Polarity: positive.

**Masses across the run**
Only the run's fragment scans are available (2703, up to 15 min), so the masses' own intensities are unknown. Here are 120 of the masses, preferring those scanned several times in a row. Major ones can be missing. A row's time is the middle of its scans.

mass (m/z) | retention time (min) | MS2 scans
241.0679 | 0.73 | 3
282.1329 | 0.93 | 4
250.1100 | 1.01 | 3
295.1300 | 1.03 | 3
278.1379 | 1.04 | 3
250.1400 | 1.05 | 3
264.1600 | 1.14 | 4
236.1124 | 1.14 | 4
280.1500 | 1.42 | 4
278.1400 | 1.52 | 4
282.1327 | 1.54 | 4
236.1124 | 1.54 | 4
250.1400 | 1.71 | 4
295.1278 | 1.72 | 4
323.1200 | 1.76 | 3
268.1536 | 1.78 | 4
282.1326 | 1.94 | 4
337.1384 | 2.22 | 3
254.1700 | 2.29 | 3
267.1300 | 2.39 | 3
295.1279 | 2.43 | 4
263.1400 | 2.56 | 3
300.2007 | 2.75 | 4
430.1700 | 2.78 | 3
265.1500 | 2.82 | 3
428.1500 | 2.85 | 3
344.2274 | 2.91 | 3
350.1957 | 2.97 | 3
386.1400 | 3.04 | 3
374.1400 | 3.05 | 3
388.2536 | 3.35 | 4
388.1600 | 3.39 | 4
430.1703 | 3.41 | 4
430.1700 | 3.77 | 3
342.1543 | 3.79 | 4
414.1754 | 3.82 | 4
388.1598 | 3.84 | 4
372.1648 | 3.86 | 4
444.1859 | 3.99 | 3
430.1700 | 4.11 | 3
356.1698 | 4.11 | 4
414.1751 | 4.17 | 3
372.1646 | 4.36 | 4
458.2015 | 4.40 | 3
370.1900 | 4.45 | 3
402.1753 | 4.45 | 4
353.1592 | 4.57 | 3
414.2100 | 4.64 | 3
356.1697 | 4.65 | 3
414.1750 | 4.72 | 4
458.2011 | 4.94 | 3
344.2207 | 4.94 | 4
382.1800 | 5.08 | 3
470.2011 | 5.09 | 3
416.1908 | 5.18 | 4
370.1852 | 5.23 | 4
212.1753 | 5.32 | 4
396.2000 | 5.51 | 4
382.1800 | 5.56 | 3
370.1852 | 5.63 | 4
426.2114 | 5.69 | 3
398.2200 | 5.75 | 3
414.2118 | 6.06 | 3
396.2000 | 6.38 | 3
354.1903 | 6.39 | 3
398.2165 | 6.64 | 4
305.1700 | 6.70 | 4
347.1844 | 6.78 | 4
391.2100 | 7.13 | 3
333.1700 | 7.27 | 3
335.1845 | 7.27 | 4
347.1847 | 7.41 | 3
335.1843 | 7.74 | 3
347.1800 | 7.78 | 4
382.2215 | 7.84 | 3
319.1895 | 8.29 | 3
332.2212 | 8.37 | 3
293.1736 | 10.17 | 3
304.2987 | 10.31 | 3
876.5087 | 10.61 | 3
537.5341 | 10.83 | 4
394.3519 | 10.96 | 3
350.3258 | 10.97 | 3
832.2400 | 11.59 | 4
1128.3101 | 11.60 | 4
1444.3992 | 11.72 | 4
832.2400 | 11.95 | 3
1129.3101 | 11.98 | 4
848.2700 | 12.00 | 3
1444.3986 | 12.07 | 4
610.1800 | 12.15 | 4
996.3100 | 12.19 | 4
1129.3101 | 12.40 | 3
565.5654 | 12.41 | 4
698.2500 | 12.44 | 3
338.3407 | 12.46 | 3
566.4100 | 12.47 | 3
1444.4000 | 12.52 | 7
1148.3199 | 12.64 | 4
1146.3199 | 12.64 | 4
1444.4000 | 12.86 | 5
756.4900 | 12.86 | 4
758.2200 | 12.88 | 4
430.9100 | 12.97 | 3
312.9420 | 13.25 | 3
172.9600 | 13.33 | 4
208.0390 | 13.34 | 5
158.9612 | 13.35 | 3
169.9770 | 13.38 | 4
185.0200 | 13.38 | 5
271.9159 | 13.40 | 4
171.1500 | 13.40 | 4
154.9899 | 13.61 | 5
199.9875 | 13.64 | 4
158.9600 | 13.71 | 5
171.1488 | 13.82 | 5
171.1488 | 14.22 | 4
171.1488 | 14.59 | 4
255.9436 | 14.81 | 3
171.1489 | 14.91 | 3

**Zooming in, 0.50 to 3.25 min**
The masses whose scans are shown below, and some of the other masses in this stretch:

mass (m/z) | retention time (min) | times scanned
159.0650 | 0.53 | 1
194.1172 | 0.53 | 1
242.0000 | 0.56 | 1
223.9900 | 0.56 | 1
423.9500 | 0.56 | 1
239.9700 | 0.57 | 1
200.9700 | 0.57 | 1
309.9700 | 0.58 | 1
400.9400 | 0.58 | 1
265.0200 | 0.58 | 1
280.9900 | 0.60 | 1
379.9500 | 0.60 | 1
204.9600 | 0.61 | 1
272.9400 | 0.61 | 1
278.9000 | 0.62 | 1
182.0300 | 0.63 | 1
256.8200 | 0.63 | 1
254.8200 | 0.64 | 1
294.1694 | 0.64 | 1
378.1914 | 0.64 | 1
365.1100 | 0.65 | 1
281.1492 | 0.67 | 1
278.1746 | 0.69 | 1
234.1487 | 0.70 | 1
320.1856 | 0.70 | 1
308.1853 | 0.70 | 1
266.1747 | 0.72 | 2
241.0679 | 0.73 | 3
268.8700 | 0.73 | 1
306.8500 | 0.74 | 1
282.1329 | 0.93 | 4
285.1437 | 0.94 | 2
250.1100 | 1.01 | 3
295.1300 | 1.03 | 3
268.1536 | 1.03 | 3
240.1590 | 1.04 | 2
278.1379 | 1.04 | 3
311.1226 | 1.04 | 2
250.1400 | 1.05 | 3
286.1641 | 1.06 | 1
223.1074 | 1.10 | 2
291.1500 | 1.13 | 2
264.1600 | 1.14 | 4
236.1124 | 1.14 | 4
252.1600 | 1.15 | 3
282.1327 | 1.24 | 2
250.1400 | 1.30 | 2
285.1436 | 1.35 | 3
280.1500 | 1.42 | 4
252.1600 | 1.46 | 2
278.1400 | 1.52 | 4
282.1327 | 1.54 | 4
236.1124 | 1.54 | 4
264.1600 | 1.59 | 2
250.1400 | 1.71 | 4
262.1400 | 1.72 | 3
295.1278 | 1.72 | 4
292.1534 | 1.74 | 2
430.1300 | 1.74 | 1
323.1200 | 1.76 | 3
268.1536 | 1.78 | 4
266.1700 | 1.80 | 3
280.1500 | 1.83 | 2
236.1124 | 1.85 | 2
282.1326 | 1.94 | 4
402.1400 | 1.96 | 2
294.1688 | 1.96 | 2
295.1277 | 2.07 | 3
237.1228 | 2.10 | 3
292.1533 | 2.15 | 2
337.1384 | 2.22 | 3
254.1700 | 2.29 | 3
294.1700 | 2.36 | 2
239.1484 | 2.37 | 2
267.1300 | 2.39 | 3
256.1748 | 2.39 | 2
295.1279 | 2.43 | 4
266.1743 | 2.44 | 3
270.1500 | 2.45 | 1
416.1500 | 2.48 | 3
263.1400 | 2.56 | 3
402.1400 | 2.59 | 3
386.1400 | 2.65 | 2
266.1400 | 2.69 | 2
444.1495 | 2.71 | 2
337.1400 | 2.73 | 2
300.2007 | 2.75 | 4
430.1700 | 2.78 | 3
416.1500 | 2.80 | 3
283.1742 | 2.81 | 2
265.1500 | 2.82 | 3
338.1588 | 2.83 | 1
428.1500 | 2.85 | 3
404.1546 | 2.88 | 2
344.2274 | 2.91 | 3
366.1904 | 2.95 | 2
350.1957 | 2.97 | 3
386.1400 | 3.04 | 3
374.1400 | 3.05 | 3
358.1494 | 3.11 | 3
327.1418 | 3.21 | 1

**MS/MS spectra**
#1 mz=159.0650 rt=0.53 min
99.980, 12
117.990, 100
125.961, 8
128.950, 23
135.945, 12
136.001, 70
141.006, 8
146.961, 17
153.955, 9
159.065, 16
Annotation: Ion C7H11O4+, likely [M+H]+ of C7H10O4; structure open. Much of the strong signal is not assigned to this ion.

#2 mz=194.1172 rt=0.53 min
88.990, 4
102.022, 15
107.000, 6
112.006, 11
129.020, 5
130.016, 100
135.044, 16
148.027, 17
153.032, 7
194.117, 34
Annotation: Best ion formula, uncertain: C11H16NO2+. Much of the strong signal is not assigned to this ion.

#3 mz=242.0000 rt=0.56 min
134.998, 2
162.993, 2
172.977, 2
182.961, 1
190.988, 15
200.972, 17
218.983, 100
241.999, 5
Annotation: Likely inorganic or metal-containing ion.

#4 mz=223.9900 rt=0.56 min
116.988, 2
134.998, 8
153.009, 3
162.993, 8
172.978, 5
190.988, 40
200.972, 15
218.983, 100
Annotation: Likely metal adduct ion.

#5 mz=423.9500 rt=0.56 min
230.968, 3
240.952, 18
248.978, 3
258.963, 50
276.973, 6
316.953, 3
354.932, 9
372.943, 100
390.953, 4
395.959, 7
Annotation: Likely inorganic or metal-containing ion.

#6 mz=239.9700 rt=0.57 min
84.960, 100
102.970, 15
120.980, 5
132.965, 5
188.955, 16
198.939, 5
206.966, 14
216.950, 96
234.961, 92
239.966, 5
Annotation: Likely inorganic or metal-containing ion.

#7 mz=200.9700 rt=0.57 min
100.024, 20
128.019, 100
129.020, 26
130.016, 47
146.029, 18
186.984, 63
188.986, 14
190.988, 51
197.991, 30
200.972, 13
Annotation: Likely inorganic or metal-containing ion. A better scan would help confirm this.

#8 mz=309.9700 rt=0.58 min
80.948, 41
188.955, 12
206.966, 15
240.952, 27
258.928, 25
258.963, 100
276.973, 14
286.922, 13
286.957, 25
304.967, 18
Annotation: Likely inorganic or metal-containing ion.

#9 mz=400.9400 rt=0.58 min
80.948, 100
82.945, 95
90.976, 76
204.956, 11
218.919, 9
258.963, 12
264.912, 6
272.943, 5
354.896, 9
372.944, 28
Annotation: Likely inorganic or metal-containing ion.

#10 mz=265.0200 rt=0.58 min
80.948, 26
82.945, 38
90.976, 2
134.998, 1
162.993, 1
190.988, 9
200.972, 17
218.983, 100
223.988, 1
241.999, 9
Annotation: Likely inorganic or metal-containing ion.

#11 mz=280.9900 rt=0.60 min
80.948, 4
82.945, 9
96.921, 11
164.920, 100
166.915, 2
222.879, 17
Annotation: Likely inorganic or metal-containing ion.

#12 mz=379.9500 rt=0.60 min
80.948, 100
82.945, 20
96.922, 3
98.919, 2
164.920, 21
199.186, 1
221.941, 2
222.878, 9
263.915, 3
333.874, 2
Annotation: Likely inorganic or metal-containing ion.

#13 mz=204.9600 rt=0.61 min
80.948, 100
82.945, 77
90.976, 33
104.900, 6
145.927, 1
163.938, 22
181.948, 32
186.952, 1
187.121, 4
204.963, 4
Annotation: Likely inorganic or metal-containing ion.

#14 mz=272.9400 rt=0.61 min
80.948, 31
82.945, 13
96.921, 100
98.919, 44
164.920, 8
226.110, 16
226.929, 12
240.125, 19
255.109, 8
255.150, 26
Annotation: Likely inorganic or metal-containing ion. A better scan would help confirm this.

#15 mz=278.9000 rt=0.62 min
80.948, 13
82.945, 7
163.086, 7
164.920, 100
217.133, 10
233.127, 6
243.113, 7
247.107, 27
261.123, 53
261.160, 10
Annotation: Likely inorganic or metal-containing ion. A better scan would help confirm this.

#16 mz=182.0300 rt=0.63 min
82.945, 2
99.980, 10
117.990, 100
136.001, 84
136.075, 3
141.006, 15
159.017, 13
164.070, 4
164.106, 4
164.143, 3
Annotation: Candidate ion formulas, none certain: C5H12NO2S2+, score 0.17.

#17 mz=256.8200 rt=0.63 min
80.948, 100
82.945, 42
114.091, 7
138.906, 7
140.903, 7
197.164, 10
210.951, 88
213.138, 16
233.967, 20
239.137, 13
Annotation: Likely inorganic or metal-containing ion.

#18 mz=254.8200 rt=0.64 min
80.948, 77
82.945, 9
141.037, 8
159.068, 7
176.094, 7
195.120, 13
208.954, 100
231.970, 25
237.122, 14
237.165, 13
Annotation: Likely inorganic or metal-containing ion.

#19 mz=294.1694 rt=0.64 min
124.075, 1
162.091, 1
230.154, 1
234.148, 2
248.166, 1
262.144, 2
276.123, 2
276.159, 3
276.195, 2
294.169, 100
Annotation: Composition C16H24NO4+; not identified further.
Peak formulas, by exact mass: 124.075 C7H10NO+; 162.091 C10H12NO+; 230.154 C15H20NO+ loss of CH2O2 + H2O; 234.148 C14H20NO2+ loss of C2H4O2; 262.144 C15H20NO3+ loss of CH4O; 276.159 C16H22NO3+ loss of H2O; 294.169 C16H24NO4+ precursor

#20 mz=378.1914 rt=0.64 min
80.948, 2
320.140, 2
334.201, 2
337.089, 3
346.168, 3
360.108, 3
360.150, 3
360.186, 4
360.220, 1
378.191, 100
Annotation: Mass differences fit CO2 to 334.201.

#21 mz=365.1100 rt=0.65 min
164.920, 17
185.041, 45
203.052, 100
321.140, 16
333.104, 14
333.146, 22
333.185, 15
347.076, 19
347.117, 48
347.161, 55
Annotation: No annotation.

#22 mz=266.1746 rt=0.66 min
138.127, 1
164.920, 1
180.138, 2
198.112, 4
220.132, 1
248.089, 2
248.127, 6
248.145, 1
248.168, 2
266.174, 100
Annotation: Composition C15H24NO3+; not identified further. A better scan would help confirm this.

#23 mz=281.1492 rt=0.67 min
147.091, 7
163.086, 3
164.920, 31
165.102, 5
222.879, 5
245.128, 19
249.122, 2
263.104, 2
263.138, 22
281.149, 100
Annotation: Best ion formula, uncertain: C14H21N2O4+. This ion alone may not settle the call.
Peak formulas, by exact mass: 147.091 C9H11N2+; 163.086 C9H11N2O+; 165.102 C9H13N2O+; 245.128 C14H17N2O2+ loss of 2 H2O; 249.122 C13H17N2O3+ loss of CH4O; 263.138 C14H19N2O3+ loss of H2O; 281.149 C14H21N2O4+ precursor

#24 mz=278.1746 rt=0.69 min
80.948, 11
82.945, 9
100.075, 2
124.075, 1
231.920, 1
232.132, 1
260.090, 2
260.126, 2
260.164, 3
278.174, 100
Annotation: Composition C16H24NO3+; not identified further. A better scan would help confirm this.

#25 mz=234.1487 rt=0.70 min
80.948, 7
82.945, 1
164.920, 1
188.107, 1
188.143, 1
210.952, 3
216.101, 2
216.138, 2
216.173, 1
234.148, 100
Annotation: Composition C14H20NO2+; not identified further. A better scan would help confirm this.

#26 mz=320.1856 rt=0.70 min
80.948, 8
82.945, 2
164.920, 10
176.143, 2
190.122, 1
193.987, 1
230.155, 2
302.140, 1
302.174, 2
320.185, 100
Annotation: Best ion formula, uncertain: C18H26NO4+. A better scan would help confirm this.

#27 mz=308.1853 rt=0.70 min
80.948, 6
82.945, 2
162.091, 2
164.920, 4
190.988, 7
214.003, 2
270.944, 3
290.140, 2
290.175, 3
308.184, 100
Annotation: Composition C17H26NO4+; not identified further. A better scan would help confirm this.

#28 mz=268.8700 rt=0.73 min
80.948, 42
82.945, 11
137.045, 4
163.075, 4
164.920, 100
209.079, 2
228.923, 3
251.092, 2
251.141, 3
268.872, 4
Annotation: Likely inorganic or metal-containing ion.

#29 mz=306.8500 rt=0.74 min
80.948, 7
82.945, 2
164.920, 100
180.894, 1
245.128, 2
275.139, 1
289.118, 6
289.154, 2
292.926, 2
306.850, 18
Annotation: Likely inorganic or metal-containing ion.

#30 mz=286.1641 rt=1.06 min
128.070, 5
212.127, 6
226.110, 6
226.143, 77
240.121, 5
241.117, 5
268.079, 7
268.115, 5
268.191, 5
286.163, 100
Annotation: Best ion formula, uncertain: C14H24NO5+. This ion alone may not settle the call.
Peak formulas, by exact mass: 128.070 C6H10NO2+; 212.127 C11H18NO3+ loss of C3H6O2; 226.143 C12H20NO3+ loss of C2H4O2; 286.163 C14H24NO5+ precursor

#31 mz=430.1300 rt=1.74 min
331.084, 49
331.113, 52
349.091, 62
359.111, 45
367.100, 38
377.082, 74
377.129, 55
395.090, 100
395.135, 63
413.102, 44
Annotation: Likely metal adduct ion.

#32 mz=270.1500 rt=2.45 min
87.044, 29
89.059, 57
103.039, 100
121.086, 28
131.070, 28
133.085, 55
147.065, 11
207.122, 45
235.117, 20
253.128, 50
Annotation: Low-mass fragments fit 89.059 C4H9O2+, 87.044 C4H7O2+.

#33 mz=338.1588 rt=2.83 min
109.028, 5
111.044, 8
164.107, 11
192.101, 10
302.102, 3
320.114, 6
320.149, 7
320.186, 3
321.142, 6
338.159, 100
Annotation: Composition C17H24NO6+; not identified further.
Peak formulas, by exact mass: 109.028 C6H5O2+; 111.044 C6H7O2+; 164.107 C10H14NO+; 192.101 C11H14NO2+; 320.149 C17H22NO5+ loss of H2O; 338.159 C17H24NO6+ precursor

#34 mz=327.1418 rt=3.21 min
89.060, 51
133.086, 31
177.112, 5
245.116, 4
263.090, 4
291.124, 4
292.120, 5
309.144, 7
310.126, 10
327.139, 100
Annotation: Low-mass fragments fit 89.060 C4H9O2+.

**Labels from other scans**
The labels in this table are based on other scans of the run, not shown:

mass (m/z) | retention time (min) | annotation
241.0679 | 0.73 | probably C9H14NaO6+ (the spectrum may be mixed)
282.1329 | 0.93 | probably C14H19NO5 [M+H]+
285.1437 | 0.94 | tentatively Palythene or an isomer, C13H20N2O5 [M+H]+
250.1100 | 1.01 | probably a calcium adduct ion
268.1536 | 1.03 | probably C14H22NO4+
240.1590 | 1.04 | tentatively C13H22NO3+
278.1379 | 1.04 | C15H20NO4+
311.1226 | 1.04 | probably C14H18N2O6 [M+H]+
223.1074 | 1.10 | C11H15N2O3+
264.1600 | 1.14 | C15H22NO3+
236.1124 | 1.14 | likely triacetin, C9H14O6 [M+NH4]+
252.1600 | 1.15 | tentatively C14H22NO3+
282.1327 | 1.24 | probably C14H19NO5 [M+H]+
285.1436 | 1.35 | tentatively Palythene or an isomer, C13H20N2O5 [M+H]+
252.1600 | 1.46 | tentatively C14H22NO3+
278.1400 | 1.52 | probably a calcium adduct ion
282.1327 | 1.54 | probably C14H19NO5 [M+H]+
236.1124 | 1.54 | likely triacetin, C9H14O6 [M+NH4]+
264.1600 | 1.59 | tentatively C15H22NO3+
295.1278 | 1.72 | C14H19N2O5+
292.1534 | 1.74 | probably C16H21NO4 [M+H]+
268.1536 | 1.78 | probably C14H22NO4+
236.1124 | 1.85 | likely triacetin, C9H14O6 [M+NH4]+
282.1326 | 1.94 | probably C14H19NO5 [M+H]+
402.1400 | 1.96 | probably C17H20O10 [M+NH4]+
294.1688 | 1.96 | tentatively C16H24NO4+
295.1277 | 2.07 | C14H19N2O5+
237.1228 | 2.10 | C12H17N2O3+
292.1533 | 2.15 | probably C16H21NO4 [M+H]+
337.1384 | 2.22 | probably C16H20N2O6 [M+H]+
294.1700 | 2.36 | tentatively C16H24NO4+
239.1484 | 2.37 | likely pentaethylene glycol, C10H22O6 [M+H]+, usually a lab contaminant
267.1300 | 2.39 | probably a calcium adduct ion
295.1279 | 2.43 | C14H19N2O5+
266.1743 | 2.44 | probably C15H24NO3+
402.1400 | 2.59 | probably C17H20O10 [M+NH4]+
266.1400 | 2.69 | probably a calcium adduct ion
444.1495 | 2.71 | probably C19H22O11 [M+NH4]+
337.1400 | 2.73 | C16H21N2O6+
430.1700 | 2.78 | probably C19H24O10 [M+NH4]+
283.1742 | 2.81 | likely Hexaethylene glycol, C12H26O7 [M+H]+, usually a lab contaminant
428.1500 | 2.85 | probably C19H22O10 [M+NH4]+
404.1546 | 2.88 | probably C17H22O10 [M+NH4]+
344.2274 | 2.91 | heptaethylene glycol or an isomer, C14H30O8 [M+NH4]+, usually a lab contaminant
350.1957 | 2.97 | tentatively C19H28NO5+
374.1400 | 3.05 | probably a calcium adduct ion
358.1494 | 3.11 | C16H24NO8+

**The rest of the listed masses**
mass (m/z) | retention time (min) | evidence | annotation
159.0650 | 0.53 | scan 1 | probably C7H10O4 [M+H]+ (the spectrum may be mixed)
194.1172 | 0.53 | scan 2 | tentatively C11H16NO2+ (the spectrum may be mixed)
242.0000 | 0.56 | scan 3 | probably an inorganic or metal-containing ion
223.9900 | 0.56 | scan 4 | probably a metal adduct ion
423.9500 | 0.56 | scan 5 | probably an inorganic or metal-containing ion
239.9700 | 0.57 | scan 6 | probably an inorganic or metal-containing ion
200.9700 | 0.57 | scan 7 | probably an inorganic or metal-containing ion
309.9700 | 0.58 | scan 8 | probably an inorganic or metal-containing ion
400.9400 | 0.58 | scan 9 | probably an inorganic or metal-containing ion
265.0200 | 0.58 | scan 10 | probably an inorganic or metal-containing ion
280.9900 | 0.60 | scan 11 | probably an inorganic or metal-containing ion
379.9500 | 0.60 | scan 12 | probably an inorganic or metal-containing ion
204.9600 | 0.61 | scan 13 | probably an inorganic or metal-containing ion
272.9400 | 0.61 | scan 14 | probably an inorganic or metal-containing ion
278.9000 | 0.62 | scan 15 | probably an inorganic or metal-containing ion
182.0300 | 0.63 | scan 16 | unlabelled
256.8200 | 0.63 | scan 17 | probably an inorganic or metal-containing ion
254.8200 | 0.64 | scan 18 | probably an inorganic or metal-containing ion
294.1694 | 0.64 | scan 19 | C16H24NO4+
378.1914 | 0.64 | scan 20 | unlabelled
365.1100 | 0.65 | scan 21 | unlabelled
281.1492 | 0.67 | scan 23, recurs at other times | tentatively C14H21N2O4+ (perhaps background, or a peak's tail)
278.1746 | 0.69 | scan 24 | probably C16H24NO3+
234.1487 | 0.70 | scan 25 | probably C14H20NO2+
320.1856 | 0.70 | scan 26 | tentatively C18H26NO4+
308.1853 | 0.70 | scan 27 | probably C17H26NO4+
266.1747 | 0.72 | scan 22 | probably C15H24NO3+
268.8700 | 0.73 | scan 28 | probably an inorganic or metal-containing ion
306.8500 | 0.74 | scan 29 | probably an inorganic or metal-containing ion
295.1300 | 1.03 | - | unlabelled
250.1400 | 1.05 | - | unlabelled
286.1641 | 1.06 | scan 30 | tentatively C14H24NO5+
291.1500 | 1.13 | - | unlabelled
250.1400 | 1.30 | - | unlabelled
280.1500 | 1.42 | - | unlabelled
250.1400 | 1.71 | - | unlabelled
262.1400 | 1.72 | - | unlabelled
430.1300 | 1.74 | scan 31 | probably a metal adduct ion
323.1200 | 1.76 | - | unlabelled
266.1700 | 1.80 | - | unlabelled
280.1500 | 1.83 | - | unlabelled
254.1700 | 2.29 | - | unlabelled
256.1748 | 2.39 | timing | probably [M+NH4]+ of the molecule that gives 239.1484 (likely pentaethylene glycol), usually a lab contaminant
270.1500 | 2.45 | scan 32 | unlabelled
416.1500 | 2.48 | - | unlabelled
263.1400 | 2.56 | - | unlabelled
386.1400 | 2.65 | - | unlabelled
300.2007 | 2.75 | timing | probably [M+NH4]+ of the molecule that gives 283.1742 (likely Hexaethylene glycol), usually a lab contaminant
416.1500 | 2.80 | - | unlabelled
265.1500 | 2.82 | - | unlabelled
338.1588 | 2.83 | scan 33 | C17H24NO6+
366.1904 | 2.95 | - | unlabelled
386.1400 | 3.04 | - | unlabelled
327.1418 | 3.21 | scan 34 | unlabelled

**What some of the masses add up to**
- At 2.37 min, 2 masses probably come from one molecule, likely pentaethylene glycol (C10H22O6), usually a lab contaminant: 239.1484 [M+H]+ and 256.1748 [M+NH4]+.
- At 2.81 min, 2 masses probably come from one molecule, likely Hexaethylene glycol (C12H26O7), usually a lab contaminant: 283.1742 [M+H]+ and 300.2007 [M+NH4]+.